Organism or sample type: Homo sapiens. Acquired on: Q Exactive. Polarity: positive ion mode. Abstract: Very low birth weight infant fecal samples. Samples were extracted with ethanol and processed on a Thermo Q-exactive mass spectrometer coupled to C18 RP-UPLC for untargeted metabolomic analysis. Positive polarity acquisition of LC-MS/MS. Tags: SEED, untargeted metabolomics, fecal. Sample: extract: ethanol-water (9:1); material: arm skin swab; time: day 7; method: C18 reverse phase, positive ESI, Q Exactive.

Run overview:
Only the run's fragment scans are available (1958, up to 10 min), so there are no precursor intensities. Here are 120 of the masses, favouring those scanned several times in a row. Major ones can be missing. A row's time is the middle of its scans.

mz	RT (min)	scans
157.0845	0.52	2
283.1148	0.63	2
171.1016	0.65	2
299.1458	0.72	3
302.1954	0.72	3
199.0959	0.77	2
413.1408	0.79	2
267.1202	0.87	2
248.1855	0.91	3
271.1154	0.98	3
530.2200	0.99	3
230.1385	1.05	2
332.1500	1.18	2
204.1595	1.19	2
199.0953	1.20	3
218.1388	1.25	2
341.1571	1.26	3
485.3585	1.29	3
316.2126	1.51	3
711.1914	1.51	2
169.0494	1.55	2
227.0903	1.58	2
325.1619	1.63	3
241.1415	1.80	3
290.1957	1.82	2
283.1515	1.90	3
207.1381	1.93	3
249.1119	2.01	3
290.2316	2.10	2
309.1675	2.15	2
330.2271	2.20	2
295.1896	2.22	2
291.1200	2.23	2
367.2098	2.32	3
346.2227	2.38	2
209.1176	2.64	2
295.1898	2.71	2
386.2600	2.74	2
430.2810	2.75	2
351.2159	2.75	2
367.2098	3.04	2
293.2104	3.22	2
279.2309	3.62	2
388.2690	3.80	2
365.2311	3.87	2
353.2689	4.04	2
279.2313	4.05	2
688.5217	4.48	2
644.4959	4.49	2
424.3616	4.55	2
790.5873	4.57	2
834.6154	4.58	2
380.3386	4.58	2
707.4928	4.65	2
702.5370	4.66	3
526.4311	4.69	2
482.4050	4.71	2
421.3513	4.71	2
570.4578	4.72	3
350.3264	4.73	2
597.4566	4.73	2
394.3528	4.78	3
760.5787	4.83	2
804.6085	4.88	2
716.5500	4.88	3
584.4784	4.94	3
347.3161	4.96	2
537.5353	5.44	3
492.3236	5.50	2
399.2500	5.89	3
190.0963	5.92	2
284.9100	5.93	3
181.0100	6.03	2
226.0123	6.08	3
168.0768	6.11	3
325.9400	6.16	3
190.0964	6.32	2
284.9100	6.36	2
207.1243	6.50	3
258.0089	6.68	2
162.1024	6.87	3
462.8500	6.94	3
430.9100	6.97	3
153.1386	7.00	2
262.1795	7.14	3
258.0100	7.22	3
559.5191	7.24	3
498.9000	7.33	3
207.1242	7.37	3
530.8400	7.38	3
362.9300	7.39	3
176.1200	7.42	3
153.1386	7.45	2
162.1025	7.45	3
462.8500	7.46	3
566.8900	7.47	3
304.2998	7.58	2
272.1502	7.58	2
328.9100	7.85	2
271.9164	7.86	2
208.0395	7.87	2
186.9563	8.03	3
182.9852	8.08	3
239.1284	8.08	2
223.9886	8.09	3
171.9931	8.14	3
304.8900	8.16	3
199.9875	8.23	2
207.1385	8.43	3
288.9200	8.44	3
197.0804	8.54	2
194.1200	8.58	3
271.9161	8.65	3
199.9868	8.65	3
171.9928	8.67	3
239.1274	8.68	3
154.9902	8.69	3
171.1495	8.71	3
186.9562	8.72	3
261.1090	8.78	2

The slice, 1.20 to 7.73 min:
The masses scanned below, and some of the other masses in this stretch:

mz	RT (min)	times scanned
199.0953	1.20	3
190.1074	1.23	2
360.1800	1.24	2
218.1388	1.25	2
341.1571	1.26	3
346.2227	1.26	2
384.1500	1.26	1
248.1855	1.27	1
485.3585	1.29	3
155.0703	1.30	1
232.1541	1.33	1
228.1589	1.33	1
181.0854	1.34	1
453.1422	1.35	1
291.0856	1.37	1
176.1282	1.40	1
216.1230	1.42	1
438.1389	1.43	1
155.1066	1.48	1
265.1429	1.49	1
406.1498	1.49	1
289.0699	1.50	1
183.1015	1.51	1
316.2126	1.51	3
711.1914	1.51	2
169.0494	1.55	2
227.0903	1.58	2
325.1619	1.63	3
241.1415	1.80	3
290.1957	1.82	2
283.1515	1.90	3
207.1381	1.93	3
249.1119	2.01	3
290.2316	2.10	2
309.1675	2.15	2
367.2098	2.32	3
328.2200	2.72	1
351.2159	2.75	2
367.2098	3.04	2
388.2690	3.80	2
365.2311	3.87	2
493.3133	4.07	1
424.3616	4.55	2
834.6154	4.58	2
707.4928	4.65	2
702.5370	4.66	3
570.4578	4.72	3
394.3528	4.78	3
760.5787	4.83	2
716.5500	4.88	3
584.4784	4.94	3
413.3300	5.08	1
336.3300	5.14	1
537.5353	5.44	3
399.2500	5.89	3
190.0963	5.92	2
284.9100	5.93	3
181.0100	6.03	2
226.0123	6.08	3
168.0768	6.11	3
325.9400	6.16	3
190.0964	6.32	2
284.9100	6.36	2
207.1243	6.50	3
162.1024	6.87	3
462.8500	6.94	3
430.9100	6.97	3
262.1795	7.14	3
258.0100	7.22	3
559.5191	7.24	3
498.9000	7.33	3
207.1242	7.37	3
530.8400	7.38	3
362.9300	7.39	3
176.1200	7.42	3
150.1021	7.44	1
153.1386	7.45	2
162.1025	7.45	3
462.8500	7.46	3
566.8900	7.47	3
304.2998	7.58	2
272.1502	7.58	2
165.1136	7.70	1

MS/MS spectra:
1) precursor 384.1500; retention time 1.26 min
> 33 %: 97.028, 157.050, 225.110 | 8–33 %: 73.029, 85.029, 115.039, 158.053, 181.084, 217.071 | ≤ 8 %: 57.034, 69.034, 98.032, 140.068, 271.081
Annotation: Ion C14H26NO11+, likely [M+NH4]+ of C14H22O11; structure open. Confidence 0.97. Likely class: Organooxygen compounds.

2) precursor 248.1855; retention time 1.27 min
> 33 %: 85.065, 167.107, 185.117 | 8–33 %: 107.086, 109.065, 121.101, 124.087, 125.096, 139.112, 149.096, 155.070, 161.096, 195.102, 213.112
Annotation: Ion C12H26NO4+, likely [M+NH4]+ of C12H22O4; structure open. Confidence 0.90.

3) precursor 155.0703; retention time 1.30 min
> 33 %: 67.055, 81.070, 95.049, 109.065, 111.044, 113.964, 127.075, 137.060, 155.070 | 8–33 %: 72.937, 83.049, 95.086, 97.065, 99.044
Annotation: The ion is C8H11O3+. Confidence 1.00.

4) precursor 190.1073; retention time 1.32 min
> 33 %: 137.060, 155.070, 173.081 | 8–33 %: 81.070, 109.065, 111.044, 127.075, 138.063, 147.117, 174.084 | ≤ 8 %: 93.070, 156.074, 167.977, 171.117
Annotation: Ion C8H16NO4+, likely [M+NH4]+ of C8H12O4; structure open. Confidence 0.95.

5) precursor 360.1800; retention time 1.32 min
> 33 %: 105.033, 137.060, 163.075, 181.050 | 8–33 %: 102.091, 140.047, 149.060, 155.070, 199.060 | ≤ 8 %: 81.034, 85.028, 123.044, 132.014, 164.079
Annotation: The ion is C20H26NO5+. Confidence 0.97.

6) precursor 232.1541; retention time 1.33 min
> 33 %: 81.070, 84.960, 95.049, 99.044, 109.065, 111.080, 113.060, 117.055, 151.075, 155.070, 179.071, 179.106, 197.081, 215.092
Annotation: Ion C11H22NO4+, likely [M+NH4]+ of C11H18O4; structure open. Confidence 0.94.

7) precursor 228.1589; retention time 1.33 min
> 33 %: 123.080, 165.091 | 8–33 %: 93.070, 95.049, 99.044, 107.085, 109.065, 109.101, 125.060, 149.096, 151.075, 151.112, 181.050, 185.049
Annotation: Ion C12H22NO3+, likely [M+NH4]+ of C12H18O3; structure open. Confidence 0.93.

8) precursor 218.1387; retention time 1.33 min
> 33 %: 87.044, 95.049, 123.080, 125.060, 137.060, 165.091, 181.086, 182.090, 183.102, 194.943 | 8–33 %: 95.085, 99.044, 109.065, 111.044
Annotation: Ion C10H20NO4+, likely [M+NH4]+ of C10H16O4; structure open. Confidence 0.93.

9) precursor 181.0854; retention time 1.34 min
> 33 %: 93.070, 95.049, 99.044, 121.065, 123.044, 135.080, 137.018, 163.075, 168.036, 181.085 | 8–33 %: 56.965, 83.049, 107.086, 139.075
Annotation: The ion is C10H13O3+. Confidence 1.00.

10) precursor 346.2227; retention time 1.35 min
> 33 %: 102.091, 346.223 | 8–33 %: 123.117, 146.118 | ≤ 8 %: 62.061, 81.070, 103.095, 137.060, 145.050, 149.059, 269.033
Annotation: Ion C17H32NO6+, likely [M+H]+ of C17H31NO6; structure open. Confidence 0.95.
Possible structures for C17H31NO6 [M+H]+ (probability): CC1(C)CC(OC(=O)CCC(=O)OCCO)CC(C)(C)N1CCO (in silico) (0.16); CC1(C)CC(OCCOC(=O)CCC(=O)O)CC(C)(C)N1CCO (in silico) (0.05); none of these (0.79)

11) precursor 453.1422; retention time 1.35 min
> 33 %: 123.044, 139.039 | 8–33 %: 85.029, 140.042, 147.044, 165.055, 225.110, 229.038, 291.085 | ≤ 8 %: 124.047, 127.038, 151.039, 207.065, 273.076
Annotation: Ion C21H25O11+, likely [M+H]+ of C21H24O11; structure open. Confidence 0.97. Likely class: Flavonoids.
Possible structures for C21H24O11 [M+H]+ (probability): Catechin 7-O-glucopyranoside, OCC1OC(Oc2cc(O)c3c(c2)OC(c2ccc(O)c(O)c2)C(O)C3)C(O)C(O)C1O (0.50); Catechin-5-O-glucoside, OCC1OC(Oc2cc(O)cc3c2CC(O)C(c2ccc(O)c(O)c2)O3)C(O)C(O)C1O (0.17); Catechin 4'-O-glucopyranoside, OCC1OC(Oc2ccc(C3Oc4cc(O)cc(O)c4CC3O)cc2O)C(O)C(O)C1O (0.07); Catechin 3'-glucoside, OCC1OC(Oc2cc(C3Oc4cc(O)cc(O)c4CC3O)ccc2O)C(O)C(O)C1O (0.05); none of these (0.21)

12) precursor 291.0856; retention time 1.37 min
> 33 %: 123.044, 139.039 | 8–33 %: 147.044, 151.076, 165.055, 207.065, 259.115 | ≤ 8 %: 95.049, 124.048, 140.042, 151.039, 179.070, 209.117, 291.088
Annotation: Neutral formula C15H14O6 ([M+H]+); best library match epicatechin, SMILES O1c2cc(O)cc(O)c2CC(O)C1c1ccc(O)c(O)c1. The isomer 3`,4,4`,5,7-Pentahydroxyflavan (Oc1cc(O)c2c(c1)OC(c1ccc(O)c(O)c1)CC2O) fits about as well.

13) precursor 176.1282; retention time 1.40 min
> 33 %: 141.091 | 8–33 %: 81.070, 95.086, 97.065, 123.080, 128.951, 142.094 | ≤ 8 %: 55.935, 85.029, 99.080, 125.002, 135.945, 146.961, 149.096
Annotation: Ion C8H18NO3+, likely [M+NH4]+ of C8H14O3; structure open. Confidence 0.94.
Possible structures for C8H14O3 [M+NH4]+ (probability): 5-ethyl-5-[(1R)-1-hydroxyethyl]oxolan-2-one, CCC1(C(C)O)CCC(=O)O1 (0.05); 4-ethyl-5-oxohexanoic acid, CCC(CCC(=O)O)C(C)=O (0.05); 6-(1-hydroxyethyl)-5-methyloxan-2-one, CC(O)C1OC(=O)CCC1C (0.04); none of these (0.86)

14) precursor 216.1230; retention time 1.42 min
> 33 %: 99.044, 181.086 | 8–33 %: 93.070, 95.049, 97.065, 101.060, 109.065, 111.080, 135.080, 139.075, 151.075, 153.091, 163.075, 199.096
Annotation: Ion C10H18NO4+, likely [M+NH4]+ of C10H14O4; structure open. Confidence 1.00.
Possible structures for C10H14O4 [M+NH4]+ (probability): 1-(2-methyl-5-oxooxolan-2-yl)pentane-1,4-dione, CC(=O)CCC(=O)C1(C)CCC(=O)O1 (0.23); CC1C2OC3(C)CC(=O)C1CC3(O)O2 (0.03); none of these (0.74)

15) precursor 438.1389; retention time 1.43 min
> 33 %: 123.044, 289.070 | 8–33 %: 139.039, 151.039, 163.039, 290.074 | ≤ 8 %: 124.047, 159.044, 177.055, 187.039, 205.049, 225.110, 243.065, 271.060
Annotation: Ion C20H24NO10+, likely [M+NH4]+ of C20H20O10; structure open. Confidence 0.99.

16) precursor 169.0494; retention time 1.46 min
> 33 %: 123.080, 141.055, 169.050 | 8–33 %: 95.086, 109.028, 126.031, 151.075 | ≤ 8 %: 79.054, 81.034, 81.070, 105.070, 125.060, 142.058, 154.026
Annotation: Ion C8H9O4+, likely [M+H]+ of C8H8O4; structure open. Confidence 0.96.
Possible structures for C8H8O4 [M+H]+ (probability): 2,6-Dimethoxyquinone, COC1=CC(=O)C=C(OC)C1=O (0.18); 2,5-Dimethoxy-1,4-benzoquinone, COC1=CC(=O)C(OC)=CC1=O (0.14); 4,5-dimethoxycyclohexa-3,5-diene-1,2-dione, COC1=CC(=O)C(=O)C=C1OC (0.05); 3,5-dimethoxycyclohexa-3,5-diene-1,2-dione, COC1=CC(=O)C(=O)C(OC)=C1 (0.04); none of these (0.59)

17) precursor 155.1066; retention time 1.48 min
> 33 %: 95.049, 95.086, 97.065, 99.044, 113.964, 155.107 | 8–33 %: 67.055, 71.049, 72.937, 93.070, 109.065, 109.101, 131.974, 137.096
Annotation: The ion is C9H15O2+. Confidence 1.00.

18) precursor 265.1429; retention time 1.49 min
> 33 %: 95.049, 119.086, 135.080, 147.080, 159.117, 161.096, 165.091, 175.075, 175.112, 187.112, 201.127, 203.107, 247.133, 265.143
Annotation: The ion is C15H21O4+. Confidence 1.00.

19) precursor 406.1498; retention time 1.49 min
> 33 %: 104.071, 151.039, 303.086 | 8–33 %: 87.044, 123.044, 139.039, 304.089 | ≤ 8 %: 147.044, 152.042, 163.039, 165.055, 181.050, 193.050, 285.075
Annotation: Ion C20H24NO8+, likely [M+H]+ of C20H23NO8; structure open. Confidence 0.95. Likely class: Flavonoids.
Possible structures for C20H23NO8 [M+H]+ (probability): O=C(O)CCCNCc1c(O)cc(O)c2c1OC(c1ccc(O)c(O)c1)C(O)C2 (in silico) (0.20); none of these (0.80)

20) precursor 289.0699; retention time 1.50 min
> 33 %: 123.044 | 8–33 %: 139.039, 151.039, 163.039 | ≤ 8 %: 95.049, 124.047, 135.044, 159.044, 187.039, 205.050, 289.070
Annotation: Ion C15H13O6+, likely [M+H]+ of C15H12O6; structure open. Confidence 0.97.

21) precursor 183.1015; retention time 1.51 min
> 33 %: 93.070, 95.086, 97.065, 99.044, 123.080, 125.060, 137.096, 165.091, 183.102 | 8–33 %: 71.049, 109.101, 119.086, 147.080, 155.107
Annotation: The ion is C10H15O3+. Confidence 1.00.

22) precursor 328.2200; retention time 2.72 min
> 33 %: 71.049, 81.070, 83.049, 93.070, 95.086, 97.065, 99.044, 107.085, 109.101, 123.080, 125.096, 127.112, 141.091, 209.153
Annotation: Ion C18H31O5+, likely [M+H]+ of C18H30O5; structure open. The selected precursor is its M+1 isotope peak. Confidence 0.73.

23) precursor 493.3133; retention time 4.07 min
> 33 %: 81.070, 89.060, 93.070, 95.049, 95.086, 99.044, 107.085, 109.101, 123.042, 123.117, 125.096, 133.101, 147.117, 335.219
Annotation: By mass alone: 109.101 C8H13+, 107.085 C8H11+, 95.086 C7H11+, 93.070 C7H9+, 81.070 C6H9+. Formula candidates: C26H46NaO7+, score 0.17. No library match.

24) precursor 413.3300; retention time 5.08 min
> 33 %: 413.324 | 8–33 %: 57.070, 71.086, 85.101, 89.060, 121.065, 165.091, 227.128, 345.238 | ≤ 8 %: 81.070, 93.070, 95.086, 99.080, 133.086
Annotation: By mass alone: 89.060 C4H9O2+, 85.101 C6H13+, 81.070 C6H9+, 71.086 C5H11+, 57.070 C4H9+. Formula: undetermined. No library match.

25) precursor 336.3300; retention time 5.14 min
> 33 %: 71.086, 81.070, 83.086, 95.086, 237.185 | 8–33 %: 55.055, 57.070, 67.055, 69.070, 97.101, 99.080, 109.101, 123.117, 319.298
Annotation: By mass alone: 109.101 C8H13+, 95.086 C7H11+, 83.086 C6H11+, 81.070 C6H9+, 71.086 C5H11+. Formula: undetermined. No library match.

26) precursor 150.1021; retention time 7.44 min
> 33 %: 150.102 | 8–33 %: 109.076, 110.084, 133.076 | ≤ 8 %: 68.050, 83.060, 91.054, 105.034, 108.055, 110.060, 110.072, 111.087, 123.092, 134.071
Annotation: The ion is C8H12N3+. Confidence 1.00.

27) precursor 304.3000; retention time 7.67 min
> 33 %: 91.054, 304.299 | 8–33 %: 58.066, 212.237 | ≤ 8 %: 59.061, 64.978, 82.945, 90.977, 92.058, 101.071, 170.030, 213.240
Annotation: Benzododecinium, CCCCCCCCCCCC[N+](C)(C)Cc1ccccc1 or a close isomer (C21H38N, [M]+). Confidence 0.96.

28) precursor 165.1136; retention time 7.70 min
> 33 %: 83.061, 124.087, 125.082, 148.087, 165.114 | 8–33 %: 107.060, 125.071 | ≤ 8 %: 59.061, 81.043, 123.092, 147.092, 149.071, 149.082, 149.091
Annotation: The ion is C8H13N4+. Confidence 1.00.

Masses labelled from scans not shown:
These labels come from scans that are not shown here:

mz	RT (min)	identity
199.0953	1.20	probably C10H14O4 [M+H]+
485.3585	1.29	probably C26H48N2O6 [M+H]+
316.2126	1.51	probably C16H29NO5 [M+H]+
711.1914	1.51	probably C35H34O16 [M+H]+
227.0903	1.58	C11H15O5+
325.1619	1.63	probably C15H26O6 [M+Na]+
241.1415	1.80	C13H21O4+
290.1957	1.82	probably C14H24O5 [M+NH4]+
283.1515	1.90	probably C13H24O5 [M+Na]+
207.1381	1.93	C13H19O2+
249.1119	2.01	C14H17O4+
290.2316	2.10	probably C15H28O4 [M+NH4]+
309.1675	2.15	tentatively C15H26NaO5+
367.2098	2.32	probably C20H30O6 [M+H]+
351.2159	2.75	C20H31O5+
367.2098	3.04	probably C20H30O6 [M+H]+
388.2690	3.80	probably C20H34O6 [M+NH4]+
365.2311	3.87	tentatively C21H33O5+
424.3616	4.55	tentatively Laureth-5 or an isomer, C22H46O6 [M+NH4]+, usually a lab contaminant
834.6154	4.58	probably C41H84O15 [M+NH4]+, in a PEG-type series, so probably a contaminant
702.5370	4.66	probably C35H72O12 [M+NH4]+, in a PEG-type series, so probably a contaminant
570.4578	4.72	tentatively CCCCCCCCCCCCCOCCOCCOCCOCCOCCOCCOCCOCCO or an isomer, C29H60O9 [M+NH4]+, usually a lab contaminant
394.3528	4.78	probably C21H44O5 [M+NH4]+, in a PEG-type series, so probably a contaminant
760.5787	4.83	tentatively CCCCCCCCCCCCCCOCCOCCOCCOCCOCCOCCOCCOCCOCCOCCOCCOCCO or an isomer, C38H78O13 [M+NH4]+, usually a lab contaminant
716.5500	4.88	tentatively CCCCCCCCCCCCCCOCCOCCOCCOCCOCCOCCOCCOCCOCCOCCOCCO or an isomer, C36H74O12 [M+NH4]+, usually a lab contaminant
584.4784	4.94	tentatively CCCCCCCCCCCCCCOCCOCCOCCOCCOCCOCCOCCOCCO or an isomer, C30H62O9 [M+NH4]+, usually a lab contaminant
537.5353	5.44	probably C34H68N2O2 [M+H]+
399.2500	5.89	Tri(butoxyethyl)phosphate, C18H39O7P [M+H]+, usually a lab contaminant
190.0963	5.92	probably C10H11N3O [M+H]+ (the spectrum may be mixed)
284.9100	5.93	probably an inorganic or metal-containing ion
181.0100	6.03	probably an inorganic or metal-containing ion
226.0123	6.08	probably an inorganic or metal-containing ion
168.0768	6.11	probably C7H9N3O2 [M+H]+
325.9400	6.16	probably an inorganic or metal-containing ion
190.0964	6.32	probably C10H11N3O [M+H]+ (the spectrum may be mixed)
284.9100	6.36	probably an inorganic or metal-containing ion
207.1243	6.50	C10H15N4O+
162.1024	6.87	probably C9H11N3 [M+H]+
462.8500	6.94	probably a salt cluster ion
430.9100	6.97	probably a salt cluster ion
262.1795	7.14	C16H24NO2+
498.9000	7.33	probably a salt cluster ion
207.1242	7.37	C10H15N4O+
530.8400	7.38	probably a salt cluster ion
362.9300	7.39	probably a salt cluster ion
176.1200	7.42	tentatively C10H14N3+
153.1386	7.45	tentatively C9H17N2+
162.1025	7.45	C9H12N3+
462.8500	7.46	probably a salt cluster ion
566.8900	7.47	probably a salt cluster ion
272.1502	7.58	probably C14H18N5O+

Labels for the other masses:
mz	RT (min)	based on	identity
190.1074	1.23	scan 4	probably C8H12O4 [M+NH4]+
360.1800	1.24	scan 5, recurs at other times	C20H26NO5+ (perhaps background, or a peak's tail)
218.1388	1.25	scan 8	probably C10H16O4 [M+NH4]+
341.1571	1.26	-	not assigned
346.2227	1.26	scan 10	probably C17H31NO6 [M+H]+
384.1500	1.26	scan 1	probably C14H22O11 [M+NH4]+
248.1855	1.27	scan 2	probably C12H22O4 [M+NH4]+
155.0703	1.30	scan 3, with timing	probably [M+H-H2O]+ of the molecule that gives 190.1074 (C8H12O4)
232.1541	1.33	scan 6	probably C11H18O4 [M+NH4]+
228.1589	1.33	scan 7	probably C12H18O3 [M+NH4]+
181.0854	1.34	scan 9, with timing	probably [M+H-H2O]+ of the molecule that gives 216.1230 (C10H14O4)
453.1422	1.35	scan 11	probably C21H24O11 [M+H]+
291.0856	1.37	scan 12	putatively epicatechin or an isomer, C15H14O6 [M+H]+
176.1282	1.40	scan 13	probably C8H14O3 [M+NH4]+
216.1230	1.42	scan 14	probably C10H14O4 [M+NH4]+
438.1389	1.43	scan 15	probably C20H20O10 [M+NH4]+
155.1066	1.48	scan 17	C9H15O2+
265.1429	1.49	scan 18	C15H21O4+
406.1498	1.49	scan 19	probably C20H23NO8 [M+H]+
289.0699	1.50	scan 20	probably C15H12O6 [M+H]+
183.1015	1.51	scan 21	C10H15O3+
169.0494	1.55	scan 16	probably C8H8O4 [M+H]+
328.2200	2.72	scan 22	perhaps an isotope peak of C18H31O5+
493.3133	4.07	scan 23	not assigned
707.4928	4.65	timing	probably [M+Na]+ of the molecule that gives 702.5370 (C35H72O12), in a PEG-type series, so probably a contaminant
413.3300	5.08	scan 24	not assigned
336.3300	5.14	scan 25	not assigned
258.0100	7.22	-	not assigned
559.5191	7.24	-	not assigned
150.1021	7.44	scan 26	C8H12N3+
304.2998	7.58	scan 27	Benzododecinium or an isomer, C21H38N [M]+, usually a lab contaminant
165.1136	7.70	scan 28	C8H13N4+

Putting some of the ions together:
- At 1.23 min, 2 masses probably come from one molecule, C8H12O4: 190.1074 [M+NH4]+ and 155.0703 [M+H-H2O]+.
- At 1.42 min, 2 masses probably come from one molecule, C10H14O4: 216.1230 [M+NH4]+ and 181.0854 [M+H-H2O]+.
- At 4.66 min, 2 masses probably come from one molecule, C35H72O12, in a PEG-type series, so probably a contaminant: 702.5370 [M+NH4]+ and 707.4928 [M+Na]+.